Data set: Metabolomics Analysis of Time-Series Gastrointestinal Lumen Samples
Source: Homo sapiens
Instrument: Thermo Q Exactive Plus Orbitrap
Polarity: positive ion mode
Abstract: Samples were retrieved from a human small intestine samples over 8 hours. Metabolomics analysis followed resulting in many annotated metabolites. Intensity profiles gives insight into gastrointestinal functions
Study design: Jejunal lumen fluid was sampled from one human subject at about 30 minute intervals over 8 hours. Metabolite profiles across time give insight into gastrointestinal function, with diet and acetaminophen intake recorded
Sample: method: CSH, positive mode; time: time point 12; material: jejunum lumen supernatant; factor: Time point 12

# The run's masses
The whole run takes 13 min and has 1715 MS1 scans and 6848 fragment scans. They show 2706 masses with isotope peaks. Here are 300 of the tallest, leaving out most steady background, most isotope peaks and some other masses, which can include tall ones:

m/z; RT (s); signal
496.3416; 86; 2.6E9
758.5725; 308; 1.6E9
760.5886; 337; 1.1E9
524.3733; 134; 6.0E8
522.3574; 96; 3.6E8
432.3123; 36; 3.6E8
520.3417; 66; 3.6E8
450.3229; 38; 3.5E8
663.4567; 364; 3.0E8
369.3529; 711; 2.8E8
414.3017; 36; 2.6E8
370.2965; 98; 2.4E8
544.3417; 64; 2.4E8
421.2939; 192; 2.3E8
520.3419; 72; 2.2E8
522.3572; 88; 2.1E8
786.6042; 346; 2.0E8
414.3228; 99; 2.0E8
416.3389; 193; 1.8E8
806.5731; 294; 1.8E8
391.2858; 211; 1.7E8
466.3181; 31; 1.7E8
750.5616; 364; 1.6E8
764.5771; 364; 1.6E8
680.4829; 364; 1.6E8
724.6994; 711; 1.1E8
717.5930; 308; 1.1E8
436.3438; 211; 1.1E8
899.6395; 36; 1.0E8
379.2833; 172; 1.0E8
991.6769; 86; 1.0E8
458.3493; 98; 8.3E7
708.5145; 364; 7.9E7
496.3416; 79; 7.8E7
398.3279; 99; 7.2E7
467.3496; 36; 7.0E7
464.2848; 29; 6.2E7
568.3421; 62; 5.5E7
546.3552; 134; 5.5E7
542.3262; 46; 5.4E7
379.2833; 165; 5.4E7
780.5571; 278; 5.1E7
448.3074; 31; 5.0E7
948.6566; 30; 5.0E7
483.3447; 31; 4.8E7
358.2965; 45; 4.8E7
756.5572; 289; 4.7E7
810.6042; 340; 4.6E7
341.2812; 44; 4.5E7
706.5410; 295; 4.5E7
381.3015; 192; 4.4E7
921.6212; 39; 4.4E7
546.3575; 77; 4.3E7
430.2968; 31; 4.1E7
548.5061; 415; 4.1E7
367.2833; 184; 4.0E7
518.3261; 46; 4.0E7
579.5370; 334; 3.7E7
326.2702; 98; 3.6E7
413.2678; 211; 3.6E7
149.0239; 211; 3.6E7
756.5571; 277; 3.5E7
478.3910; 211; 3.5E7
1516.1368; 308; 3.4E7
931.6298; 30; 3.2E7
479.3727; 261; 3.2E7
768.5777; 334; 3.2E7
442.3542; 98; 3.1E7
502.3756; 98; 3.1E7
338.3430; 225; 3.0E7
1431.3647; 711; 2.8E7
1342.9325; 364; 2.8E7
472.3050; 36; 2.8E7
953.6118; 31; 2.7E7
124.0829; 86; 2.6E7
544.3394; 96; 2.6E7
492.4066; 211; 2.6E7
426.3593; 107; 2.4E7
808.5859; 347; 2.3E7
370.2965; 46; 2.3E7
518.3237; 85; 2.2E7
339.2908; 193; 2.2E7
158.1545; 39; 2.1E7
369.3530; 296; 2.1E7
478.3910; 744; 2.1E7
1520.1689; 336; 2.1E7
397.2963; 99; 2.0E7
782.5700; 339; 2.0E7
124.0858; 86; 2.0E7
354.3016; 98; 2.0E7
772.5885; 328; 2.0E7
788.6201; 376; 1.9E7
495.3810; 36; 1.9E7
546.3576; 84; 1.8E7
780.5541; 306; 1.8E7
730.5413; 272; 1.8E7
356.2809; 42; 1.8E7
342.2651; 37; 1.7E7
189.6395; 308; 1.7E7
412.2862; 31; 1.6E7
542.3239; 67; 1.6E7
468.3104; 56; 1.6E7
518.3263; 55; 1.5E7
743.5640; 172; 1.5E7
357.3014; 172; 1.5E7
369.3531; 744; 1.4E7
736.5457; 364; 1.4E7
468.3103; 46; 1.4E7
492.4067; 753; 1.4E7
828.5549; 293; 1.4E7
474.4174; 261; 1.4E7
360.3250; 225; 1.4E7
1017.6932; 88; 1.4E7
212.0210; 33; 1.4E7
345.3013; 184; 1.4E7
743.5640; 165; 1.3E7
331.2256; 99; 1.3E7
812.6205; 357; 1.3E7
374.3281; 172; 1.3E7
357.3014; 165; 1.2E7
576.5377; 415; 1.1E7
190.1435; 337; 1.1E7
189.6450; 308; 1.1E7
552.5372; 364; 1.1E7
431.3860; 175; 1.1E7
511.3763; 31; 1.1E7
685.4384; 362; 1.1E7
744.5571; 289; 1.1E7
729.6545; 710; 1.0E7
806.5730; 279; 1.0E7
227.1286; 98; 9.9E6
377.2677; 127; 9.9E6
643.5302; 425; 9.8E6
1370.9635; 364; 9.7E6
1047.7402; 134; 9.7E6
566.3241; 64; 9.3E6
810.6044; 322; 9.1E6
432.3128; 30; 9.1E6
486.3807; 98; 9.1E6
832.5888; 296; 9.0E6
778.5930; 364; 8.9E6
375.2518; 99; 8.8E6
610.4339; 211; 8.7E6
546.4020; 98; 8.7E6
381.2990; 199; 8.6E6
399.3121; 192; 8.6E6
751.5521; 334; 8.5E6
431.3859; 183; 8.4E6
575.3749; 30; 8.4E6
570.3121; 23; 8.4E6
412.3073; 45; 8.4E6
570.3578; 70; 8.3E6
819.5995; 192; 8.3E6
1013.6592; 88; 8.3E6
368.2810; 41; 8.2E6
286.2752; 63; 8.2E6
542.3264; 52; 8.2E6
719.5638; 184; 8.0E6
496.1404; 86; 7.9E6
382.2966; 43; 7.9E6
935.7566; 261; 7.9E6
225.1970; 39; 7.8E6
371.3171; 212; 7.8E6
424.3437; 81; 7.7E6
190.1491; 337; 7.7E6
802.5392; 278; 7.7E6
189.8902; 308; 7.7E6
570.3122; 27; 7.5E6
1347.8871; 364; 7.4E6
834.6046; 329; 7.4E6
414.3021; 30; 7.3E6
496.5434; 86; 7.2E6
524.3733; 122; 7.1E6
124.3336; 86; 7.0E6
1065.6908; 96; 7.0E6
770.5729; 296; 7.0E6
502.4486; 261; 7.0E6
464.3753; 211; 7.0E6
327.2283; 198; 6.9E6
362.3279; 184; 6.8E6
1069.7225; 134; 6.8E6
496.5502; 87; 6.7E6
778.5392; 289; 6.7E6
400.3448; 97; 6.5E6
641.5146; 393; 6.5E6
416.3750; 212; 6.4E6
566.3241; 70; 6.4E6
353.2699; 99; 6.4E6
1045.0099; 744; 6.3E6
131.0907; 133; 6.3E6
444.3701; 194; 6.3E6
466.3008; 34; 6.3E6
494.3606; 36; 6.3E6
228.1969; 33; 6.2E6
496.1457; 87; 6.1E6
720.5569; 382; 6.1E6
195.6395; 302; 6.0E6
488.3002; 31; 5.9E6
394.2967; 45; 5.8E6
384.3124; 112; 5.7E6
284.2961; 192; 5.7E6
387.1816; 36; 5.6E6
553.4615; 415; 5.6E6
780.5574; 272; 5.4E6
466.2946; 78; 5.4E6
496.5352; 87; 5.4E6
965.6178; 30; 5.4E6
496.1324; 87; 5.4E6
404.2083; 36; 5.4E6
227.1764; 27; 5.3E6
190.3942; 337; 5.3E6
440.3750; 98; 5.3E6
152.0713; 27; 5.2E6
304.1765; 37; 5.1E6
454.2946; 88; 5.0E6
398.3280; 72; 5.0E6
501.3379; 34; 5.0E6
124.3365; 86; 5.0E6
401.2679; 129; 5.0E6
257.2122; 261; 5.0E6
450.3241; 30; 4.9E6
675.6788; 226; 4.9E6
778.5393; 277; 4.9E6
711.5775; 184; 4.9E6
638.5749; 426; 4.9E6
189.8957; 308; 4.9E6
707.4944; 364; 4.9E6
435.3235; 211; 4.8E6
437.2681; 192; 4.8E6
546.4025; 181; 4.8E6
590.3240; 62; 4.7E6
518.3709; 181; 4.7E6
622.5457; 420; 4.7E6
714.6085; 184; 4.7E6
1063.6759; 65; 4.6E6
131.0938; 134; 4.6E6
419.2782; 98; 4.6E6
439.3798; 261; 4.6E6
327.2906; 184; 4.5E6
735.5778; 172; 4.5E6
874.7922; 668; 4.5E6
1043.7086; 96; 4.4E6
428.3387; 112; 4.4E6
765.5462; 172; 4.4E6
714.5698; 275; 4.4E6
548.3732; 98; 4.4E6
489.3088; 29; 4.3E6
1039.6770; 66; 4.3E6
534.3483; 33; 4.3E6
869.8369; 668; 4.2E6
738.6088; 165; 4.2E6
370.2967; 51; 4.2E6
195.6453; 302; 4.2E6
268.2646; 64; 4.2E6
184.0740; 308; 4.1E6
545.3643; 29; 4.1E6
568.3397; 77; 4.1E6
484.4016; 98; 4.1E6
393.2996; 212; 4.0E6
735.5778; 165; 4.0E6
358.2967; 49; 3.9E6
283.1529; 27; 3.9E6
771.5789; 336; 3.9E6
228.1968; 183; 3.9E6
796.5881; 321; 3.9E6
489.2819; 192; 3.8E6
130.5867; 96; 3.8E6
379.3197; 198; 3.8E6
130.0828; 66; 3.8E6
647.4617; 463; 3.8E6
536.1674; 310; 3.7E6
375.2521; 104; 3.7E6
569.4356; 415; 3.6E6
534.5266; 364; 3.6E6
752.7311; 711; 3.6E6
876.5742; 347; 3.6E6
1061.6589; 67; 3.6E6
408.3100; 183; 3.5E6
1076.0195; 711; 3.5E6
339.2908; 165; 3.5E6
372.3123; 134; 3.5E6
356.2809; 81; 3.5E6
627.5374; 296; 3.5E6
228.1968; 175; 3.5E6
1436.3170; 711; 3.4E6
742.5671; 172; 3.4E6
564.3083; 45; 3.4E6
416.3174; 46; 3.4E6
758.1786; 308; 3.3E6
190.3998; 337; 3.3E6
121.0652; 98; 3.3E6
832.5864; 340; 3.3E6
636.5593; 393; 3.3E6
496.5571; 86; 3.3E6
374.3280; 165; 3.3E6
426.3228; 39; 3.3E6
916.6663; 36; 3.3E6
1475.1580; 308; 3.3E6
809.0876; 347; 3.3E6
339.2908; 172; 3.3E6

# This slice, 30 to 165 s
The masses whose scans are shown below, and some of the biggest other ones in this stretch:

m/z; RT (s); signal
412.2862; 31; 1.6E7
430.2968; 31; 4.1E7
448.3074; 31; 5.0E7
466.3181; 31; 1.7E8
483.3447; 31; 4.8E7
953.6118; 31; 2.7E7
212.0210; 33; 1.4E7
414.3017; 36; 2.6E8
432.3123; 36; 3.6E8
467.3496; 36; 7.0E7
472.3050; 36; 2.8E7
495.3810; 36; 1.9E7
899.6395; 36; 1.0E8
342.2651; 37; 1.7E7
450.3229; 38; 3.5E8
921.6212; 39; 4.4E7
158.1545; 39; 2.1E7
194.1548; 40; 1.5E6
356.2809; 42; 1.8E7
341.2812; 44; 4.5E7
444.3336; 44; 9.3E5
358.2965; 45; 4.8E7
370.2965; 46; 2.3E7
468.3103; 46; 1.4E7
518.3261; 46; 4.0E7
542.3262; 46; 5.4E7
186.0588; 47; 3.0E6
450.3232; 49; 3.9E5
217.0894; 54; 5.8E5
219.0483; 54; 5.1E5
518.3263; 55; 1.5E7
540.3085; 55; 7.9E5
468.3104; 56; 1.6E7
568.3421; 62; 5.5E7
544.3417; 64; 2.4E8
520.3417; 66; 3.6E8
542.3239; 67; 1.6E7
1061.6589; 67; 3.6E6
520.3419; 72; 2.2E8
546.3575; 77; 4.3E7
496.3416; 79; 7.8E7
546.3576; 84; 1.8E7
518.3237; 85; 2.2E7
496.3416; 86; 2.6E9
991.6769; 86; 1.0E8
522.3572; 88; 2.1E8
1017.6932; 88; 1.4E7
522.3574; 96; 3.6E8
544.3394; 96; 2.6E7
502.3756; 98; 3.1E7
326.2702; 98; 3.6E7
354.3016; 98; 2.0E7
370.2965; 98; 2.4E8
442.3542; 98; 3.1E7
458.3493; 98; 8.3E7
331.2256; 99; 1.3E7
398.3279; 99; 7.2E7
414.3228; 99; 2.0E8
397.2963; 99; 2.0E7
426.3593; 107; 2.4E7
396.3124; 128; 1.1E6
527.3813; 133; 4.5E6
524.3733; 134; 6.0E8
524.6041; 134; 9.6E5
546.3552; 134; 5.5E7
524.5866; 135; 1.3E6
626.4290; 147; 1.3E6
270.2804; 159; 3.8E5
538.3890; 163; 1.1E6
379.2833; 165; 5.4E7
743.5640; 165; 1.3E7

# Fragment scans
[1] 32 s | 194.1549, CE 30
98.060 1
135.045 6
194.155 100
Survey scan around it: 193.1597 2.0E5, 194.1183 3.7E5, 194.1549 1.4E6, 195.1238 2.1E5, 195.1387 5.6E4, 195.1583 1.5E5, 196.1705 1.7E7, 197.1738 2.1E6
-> Tentative composition C12H20NO+. Another ion of the same compound would help confirm this.

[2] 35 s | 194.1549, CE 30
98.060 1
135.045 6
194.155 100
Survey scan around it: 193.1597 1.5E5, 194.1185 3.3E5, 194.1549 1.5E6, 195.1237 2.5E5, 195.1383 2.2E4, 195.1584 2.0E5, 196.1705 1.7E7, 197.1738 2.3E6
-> Tentative composition C12H20NO+. Another ion of the same compound would help confirm this.

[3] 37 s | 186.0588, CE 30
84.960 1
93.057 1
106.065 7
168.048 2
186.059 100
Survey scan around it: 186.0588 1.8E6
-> Losses from the precursor: H2O to 168.048. Tentative composition C8H12NO2S+. The call may need more than this one scan.

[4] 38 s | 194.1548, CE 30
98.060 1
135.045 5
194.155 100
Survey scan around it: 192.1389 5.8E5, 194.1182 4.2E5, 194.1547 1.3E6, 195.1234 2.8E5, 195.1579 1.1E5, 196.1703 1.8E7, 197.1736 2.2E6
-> Composition C12H20NO+; not identified further. Another ion of the same compound would help confirm this.

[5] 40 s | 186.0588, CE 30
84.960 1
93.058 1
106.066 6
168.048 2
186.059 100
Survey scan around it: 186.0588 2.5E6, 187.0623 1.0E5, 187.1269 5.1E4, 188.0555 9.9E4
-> Losses from the precursor: H2O to 168.048. Tentative composition C8H12NO2S+. The call may need more than this one scan.

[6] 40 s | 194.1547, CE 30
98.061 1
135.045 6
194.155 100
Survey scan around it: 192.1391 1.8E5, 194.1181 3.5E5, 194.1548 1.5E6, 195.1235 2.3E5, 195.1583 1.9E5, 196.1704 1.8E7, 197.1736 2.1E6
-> Composition C12H20NO+; not identified further. Another ion of the same compound would help confirm this.

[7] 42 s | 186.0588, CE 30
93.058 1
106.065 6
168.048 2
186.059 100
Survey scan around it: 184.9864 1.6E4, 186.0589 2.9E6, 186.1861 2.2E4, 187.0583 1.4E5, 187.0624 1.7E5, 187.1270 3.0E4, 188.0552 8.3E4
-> Losses from the precursor: H2O to 168.048. Tentative composition C8H12NO2S+. The call may need more than this one scan.

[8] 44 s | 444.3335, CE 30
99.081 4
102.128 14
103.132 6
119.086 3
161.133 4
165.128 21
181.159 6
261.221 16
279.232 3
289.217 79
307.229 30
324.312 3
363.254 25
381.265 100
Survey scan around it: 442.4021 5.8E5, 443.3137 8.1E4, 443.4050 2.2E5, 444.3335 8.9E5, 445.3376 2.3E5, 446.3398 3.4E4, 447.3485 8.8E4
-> Tentative composition C24H46NO6+. Another ion of the same compound would help confirm this.

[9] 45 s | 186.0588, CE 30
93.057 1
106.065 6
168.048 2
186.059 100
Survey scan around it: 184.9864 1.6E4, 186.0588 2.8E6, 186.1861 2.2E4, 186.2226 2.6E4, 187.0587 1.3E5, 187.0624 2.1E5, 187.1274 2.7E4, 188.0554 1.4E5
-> Losses from the precursor: H2O to 168.048. Tentative composition C8H12NO2S+. The call may need more than this one scan.

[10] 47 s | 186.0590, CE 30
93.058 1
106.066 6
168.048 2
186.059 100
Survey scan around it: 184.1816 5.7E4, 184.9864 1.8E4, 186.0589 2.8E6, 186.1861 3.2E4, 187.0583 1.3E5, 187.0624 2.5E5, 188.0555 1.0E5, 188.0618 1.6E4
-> Losses from the precursor: H2O to 168.048. Tentative composition C8H12NO2S+. The call may need more than this one scan.

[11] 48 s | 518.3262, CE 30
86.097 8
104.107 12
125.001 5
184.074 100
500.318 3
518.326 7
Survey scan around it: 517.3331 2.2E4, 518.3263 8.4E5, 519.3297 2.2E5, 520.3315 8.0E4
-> Level 3: LPC 18:3 | C26H48NO7P | [M+H]+.

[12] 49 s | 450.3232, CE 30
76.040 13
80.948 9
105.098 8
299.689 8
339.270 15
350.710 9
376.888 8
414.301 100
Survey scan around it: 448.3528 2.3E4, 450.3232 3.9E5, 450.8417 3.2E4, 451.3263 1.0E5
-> Losses from the precursor: 2 H2O to 414.301. Likely glycodeoxycholic acid, CC(CCC(=O)NCC(=O)O)C1CCC2C3CCC4CC(O)CCC4(C)C3CC(O)C12C or a close isomer (C26H43NO5, [M+H]+). Class: Steroids and steroid derivatives.
Ranked candidates for C26H43NO5 [M+H]+:
  glycodeoxycholic acid, CC(CCC(=O)NCC(=O)O)C1CCC2C3CCC4CC(O)CCC4(C)C3CC(O)C12C 18%
  not listed 82%

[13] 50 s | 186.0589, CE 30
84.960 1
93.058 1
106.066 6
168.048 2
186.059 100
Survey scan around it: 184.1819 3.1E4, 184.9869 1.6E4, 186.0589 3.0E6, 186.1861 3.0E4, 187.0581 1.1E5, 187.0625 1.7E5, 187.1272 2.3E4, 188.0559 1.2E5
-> Losses from the precursor: H2O to 168.048. Tentative composition C8H12NO2S+. The call may need more than this one scan.

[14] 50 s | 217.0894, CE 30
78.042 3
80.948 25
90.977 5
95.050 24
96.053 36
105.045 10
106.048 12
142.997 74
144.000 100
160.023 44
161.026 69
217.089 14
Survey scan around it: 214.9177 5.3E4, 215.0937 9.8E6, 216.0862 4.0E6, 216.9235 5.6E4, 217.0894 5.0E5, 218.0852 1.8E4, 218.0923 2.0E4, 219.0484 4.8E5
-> Losses from the precursor: C4H8 to 161.026. Low-mass fragments fit 95.050 C6H7O+. No confident formula. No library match.

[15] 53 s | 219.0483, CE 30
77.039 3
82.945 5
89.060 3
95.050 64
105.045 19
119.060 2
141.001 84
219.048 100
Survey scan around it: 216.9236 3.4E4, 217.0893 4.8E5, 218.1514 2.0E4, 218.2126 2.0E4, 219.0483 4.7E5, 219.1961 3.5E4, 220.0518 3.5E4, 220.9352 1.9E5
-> Losses from the precursor: C6H6 to 141.001. [M+H]+ of C12H10O2S, probably Diphenylsulfone, O=S(=O)(c1ccccc1)c1ccccc1. Class: Benzene and substituted derivatives.
Ranked candidates for C12H10O2S [M+H]+:
  Diphenylsulfone, O=S(=O)(c1ccccc1)c1ccccc1 89%
  not listed 11%

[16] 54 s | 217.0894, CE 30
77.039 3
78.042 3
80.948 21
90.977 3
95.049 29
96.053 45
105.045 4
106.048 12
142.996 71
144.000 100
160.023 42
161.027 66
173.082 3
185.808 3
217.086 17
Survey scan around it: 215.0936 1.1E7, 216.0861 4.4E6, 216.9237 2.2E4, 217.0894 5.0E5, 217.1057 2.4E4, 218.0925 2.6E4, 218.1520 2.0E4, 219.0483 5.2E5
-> Probably not a sample metabolite as such: magnesium adduct ion, MgC4H16N3O4Na+.

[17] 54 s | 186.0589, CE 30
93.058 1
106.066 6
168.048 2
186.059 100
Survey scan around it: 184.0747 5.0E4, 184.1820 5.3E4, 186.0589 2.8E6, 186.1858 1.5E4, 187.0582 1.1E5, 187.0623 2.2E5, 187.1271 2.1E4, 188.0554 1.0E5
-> Losses from the precursor: H2O to 168.048. Tentative composition C8H12NO2S+. The call may need more than this one scan.

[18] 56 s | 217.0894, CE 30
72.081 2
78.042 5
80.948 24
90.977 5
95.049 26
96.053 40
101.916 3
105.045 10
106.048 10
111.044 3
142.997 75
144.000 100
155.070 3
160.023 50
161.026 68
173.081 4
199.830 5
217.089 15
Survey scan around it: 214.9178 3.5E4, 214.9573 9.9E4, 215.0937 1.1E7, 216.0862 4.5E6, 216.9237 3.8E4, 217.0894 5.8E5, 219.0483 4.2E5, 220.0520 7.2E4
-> Losses from the precursor: C4H8 to 161.026. Low-mass fragments fit 95.049 C6H7O+. No confident formula. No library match.

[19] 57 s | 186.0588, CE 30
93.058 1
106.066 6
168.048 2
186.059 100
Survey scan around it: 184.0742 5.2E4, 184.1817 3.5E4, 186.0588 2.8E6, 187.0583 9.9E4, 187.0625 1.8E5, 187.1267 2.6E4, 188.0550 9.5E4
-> Losses from the precursor: H2O to 168.048. Tentative composition C8H12NO2S+. The call may need more than this one scan.

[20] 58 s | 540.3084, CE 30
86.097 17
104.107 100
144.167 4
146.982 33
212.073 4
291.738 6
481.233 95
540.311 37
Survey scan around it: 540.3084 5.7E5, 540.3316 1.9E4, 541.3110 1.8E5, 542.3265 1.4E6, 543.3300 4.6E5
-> Comes out with scan 11, and together they fit one molecule, C26H48NO7P, as [M+H]+ there and [M+Na]+ here. That would make the ion C26H48NNaO7P+.

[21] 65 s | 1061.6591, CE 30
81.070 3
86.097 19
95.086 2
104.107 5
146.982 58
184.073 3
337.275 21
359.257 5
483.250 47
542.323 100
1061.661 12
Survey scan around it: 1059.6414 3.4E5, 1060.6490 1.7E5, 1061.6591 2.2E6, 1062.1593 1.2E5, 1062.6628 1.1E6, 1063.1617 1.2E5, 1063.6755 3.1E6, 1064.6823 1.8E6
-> Composition C52H100N2NaO14P2+; not identified further.

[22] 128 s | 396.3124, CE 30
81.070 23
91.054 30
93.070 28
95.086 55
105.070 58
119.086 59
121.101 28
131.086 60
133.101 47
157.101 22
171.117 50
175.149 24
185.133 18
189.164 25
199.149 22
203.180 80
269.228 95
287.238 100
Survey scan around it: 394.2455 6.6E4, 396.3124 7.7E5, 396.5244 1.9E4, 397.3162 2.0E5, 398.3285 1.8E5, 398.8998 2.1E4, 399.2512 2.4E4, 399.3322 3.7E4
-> Probably MG 20:4, C23H38O4, as [M+NH4]+.

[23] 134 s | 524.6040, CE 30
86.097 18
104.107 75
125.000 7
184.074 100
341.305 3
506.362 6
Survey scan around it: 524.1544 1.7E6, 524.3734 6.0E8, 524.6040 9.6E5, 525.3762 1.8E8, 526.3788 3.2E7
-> Low-mass fragments fit 104.107 C5H14NO+, 86.097 C5H12N+. Commonly read as 104.107 (choline), though other structures fit. No confident formula. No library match. The spectrum may be mixed.

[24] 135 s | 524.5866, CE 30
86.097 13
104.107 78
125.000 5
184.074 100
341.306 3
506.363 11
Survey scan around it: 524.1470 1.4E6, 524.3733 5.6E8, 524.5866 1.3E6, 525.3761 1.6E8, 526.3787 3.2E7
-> Low-mass fragments fit 104.107 C5H14NO+, 86.097 C5H12N+. Commonly read as 104.107 (choline), though other structures fit. No confident formula. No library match. The spectrum may be mixed.

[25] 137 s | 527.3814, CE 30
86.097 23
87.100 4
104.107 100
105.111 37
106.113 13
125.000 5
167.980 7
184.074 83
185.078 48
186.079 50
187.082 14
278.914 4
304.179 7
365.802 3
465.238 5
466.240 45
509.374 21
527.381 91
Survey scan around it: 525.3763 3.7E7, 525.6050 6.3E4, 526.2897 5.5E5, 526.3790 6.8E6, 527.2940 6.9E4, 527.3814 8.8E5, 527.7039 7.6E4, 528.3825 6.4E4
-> Low-mass fragments fit 104.107 C5H14NO+, 86.097 C5H12N+. Commonly read as 104.107 (choline), though other structures fit. No confident formula. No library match.

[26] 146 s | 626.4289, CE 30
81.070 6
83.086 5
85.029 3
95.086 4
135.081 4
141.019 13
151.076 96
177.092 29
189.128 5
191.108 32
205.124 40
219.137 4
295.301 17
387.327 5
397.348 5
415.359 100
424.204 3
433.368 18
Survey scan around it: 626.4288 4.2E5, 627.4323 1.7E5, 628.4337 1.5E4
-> Ion C34H60NO9+, likely [M+NH4]+ of C34H56O9; structure open. Class: Prenol lipids.

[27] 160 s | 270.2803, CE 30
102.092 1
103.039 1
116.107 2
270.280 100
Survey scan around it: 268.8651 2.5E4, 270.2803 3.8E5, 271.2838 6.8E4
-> Composition C17H36NO+; not identified further.
Ranked candidates for C17H35NO [M+H]+:
  N-dodecylpentanamide, CCCCCCCCCCCCNC(=O)CCCC 36%
  Capsi-amide, CC(=O)NCCCCCCCCCCCCC(C)C 18%
  N,N-dimethylpentadecanamide, CCCCCCCCCCCCCCC(=O)N(C)C 5%
  N-Methyl hexadecanamide, CCCCCCCCCCCCCCCC(=O)NC 4%
  not listed 37%

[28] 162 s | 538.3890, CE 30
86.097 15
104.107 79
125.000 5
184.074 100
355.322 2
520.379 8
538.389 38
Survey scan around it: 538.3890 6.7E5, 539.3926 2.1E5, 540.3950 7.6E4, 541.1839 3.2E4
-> lysophosphatidylcholine; LPC 19:0; C27H56NO7P; [M+H]+. Branching and the place of the chain on the backbone are not determined.

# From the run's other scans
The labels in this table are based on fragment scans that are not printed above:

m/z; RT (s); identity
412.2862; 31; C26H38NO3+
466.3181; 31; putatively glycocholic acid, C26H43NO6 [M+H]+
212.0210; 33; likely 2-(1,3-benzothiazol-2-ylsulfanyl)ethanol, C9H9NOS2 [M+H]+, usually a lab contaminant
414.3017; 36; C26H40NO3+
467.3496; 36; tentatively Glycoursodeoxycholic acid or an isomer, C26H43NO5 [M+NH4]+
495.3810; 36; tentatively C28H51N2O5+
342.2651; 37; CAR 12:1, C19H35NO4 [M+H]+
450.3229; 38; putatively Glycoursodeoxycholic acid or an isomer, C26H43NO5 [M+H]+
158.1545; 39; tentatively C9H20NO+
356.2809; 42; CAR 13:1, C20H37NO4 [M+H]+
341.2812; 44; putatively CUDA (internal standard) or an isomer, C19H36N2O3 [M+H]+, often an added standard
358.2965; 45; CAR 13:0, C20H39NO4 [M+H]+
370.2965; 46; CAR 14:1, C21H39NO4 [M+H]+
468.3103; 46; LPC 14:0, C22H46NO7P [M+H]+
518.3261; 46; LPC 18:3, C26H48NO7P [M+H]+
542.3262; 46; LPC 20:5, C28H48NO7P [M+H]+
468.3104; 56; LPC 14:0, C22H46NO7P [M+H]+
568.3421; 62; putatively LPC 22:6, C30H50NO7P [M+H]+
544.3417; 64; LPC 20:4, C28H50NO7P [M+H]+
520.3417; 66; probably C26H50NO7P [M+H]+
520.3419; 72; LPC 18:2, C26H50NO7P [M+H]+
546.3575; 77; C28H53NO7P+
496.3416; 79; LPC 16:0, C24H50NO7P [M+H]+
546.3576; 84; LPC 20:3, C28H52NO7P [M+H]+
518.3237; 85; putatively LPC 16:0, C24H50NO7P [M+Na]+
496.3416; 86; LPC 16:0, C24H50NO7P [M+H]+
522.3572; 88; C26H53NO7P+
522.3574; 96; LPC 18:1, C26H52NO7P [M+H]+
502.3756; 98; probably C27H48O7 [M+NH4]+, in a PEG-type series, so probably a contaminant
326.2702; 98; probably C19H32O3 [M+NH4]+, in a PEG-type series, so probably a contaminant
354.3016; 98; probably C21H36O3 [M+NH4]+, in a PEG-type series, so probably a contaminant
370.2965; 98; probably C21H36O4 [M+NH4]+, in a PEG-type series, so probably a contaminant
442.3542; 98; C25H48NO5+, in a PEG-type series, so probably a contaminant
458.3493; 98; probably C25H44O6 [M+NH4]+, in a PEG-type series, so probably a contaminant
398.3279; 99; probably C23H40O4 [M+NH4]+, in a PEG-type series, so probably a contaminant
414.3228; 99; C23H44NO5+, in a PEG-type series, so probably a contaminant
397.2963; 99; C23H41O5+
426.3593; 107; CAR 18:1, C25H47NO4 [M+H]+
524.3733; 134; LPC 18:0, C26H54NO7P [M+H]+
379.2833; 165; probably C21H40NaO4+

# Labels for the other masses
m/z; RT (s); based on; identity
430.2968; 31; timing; probably [M+H-2H2O]+ of the molecule that gives 466.3181 (putatively glycocholic acid)
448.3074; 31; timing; probably [M+H-H2O]+ of the molecule that gives 466.3181 (putatively glycocholic acid)
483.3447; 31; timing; probably [M+NH4]+ of the molecule that gives 466.3181 (putatively glycocholic acid)
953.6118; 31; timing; probably [2M+Na]+ of the molecule that gives 466.3181 (putatively glycocholic acid)
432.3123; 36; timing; probably [M+H-H2O]+ of the molecule that gives 467.3496 (tentatively Glycoursodeoxycholic acid or an isomer)
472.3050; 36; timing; probably [M+Na]+ of the molecule that gives 467.3496 (tentatively Glycoursodeoxycholic acid or an isomer)
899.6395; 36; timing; probably [2M+H]+ of the molecule that gives 467.3496 (tentatively Glycoursodeoxycholic acid or an isomer)
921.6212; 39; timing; probably [2M+Na]+ of the molecule that gives 450.3229 (putatively Glycoursodeoxycholic acid or an isomer)
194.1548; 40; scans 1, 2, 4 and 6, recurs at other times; tentatively C12H20NO+ (perhaps background, or a peak's tail)
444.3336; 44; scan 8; tentatively C24H46NO6+
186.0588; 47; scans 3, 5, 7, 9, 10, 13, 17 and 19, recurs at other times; tentatively C8H12NO2S+ (perhaps background, or a peak's tail)
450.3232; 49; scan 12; likely glycodeoxycholic acid or an isomer, C26H43NO5 [M+H]+
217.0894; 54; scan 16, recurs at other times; probably a magnesium adduct ion (perhaps background, or a peak's tail)
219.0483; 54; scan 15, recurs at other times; likely Diphenylsulfone, C12H10O2S [M+H]+, usually a lab contaminant (perhaps background, or a peak's tail)
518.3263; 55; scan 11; LPC 18:3, C26H48NO7P [M+H]+
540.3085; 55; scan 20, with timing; probably [M+Na]+ of the molecule that gives 518.3263 (LPC 18:3)
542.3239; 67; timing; probably [M+Na]+ of the molecule that gives 520.3417 (C26H50NO7P)
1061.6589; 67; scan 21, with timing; probably [2M+Na]+ of the molecule that gives 520.3417 (C26H50NO7P)
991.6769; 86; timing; probably [2M+H]+ of the molecule that gives 496.3416 (LPC 16:0)
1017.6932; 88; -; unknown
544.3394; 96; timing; probably [M+Na]+ of the molecule that gives 522.3574 (LPC 18:1)
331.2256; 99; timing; probably [M+Na]+ of the molecule that gives 326.2702 (C19H32O3), in a PEG-type series, so probably a contaminant
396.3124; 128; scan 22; likely MG 20:4, C23H38O4 [M+NH4]+
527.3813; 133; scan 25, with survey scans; probably an isotope peak of 524.3733
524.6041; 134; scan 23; unknown
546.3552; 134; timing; probably [M+Na]+ of the molecule that gives 524.3733 (LPC 18:0)
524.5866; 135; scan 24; unknown
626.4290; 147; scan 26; probably C34H56O9 [M+NH4]+
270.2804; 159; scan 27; C17H36NO+
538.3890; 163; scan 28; LPC 19:0, C27H56NO7P [M+H]+
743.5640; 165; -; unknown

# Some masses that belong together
- At 31 s, 5 masses probably come from one molecule, putatively glycocholic acid (C26H43NO6): 466.3181 [M+H]+, 483.3447 [M+NH4]+, 448.3074 [M+H-H2O]+, 430.2968 [M+H-2H2O]+ and 953.6118 [2M+Na]+.
- At 36 s, 4 masses probably come from one molecule, tentatively Glycoursodeoxycholic acid or an isomer (C26H43NO5): 467.3496 [M+NH4]+, 472.3050 [M+Na]+, 432.3123 [M+H-H2O]+ and 899.6395 [2M+H]+.
- At 38 s, 2 masses probably come from one molecule, putatively Glycoursodeoxycholic acid or an isomer (C26H43NO5): 450.3229 [M+H]+ and 921.6212 [2M+Na]+.
- At 55 s, 2 masses probably come from one molecule, LPC 18:3 (C26H48NO7P): 518.3263 [M+H]+ and 540.3085 [M+Na]+.
- At 66 s, 3 masses probably come from one molecule, C26H50NO7P: 520.3417 [M+H]+, 542.3239 [M+Na]+ and 1061.6589 [2M+Na]+.
- At 86 s, 2 masses probably come from one molecule, LPC 16:0 (C24H50NO7P): 496.3416 [M+H]+ and 991.6769 [2M+H]+.
- At 96 s, 2 masses probably come from one molecule, LPC 18:1 (C26H52NO7P): 522.3574 [M+H]+ and 544.3394 [M+Na]+.
- At 98 s, 2 masses probably come from one molecule, C19H32O3, in a PEG-type series, so probably a contaminant: 326.2702 [M+NH4]+ and 331.2256 [M+Na]+.
- At 134 s, 2 masses probably come from one molecule, LPC 18:0 (C26H54NO7P): 524.3733 [M+H]+ and 546.3552 [M+Na]+.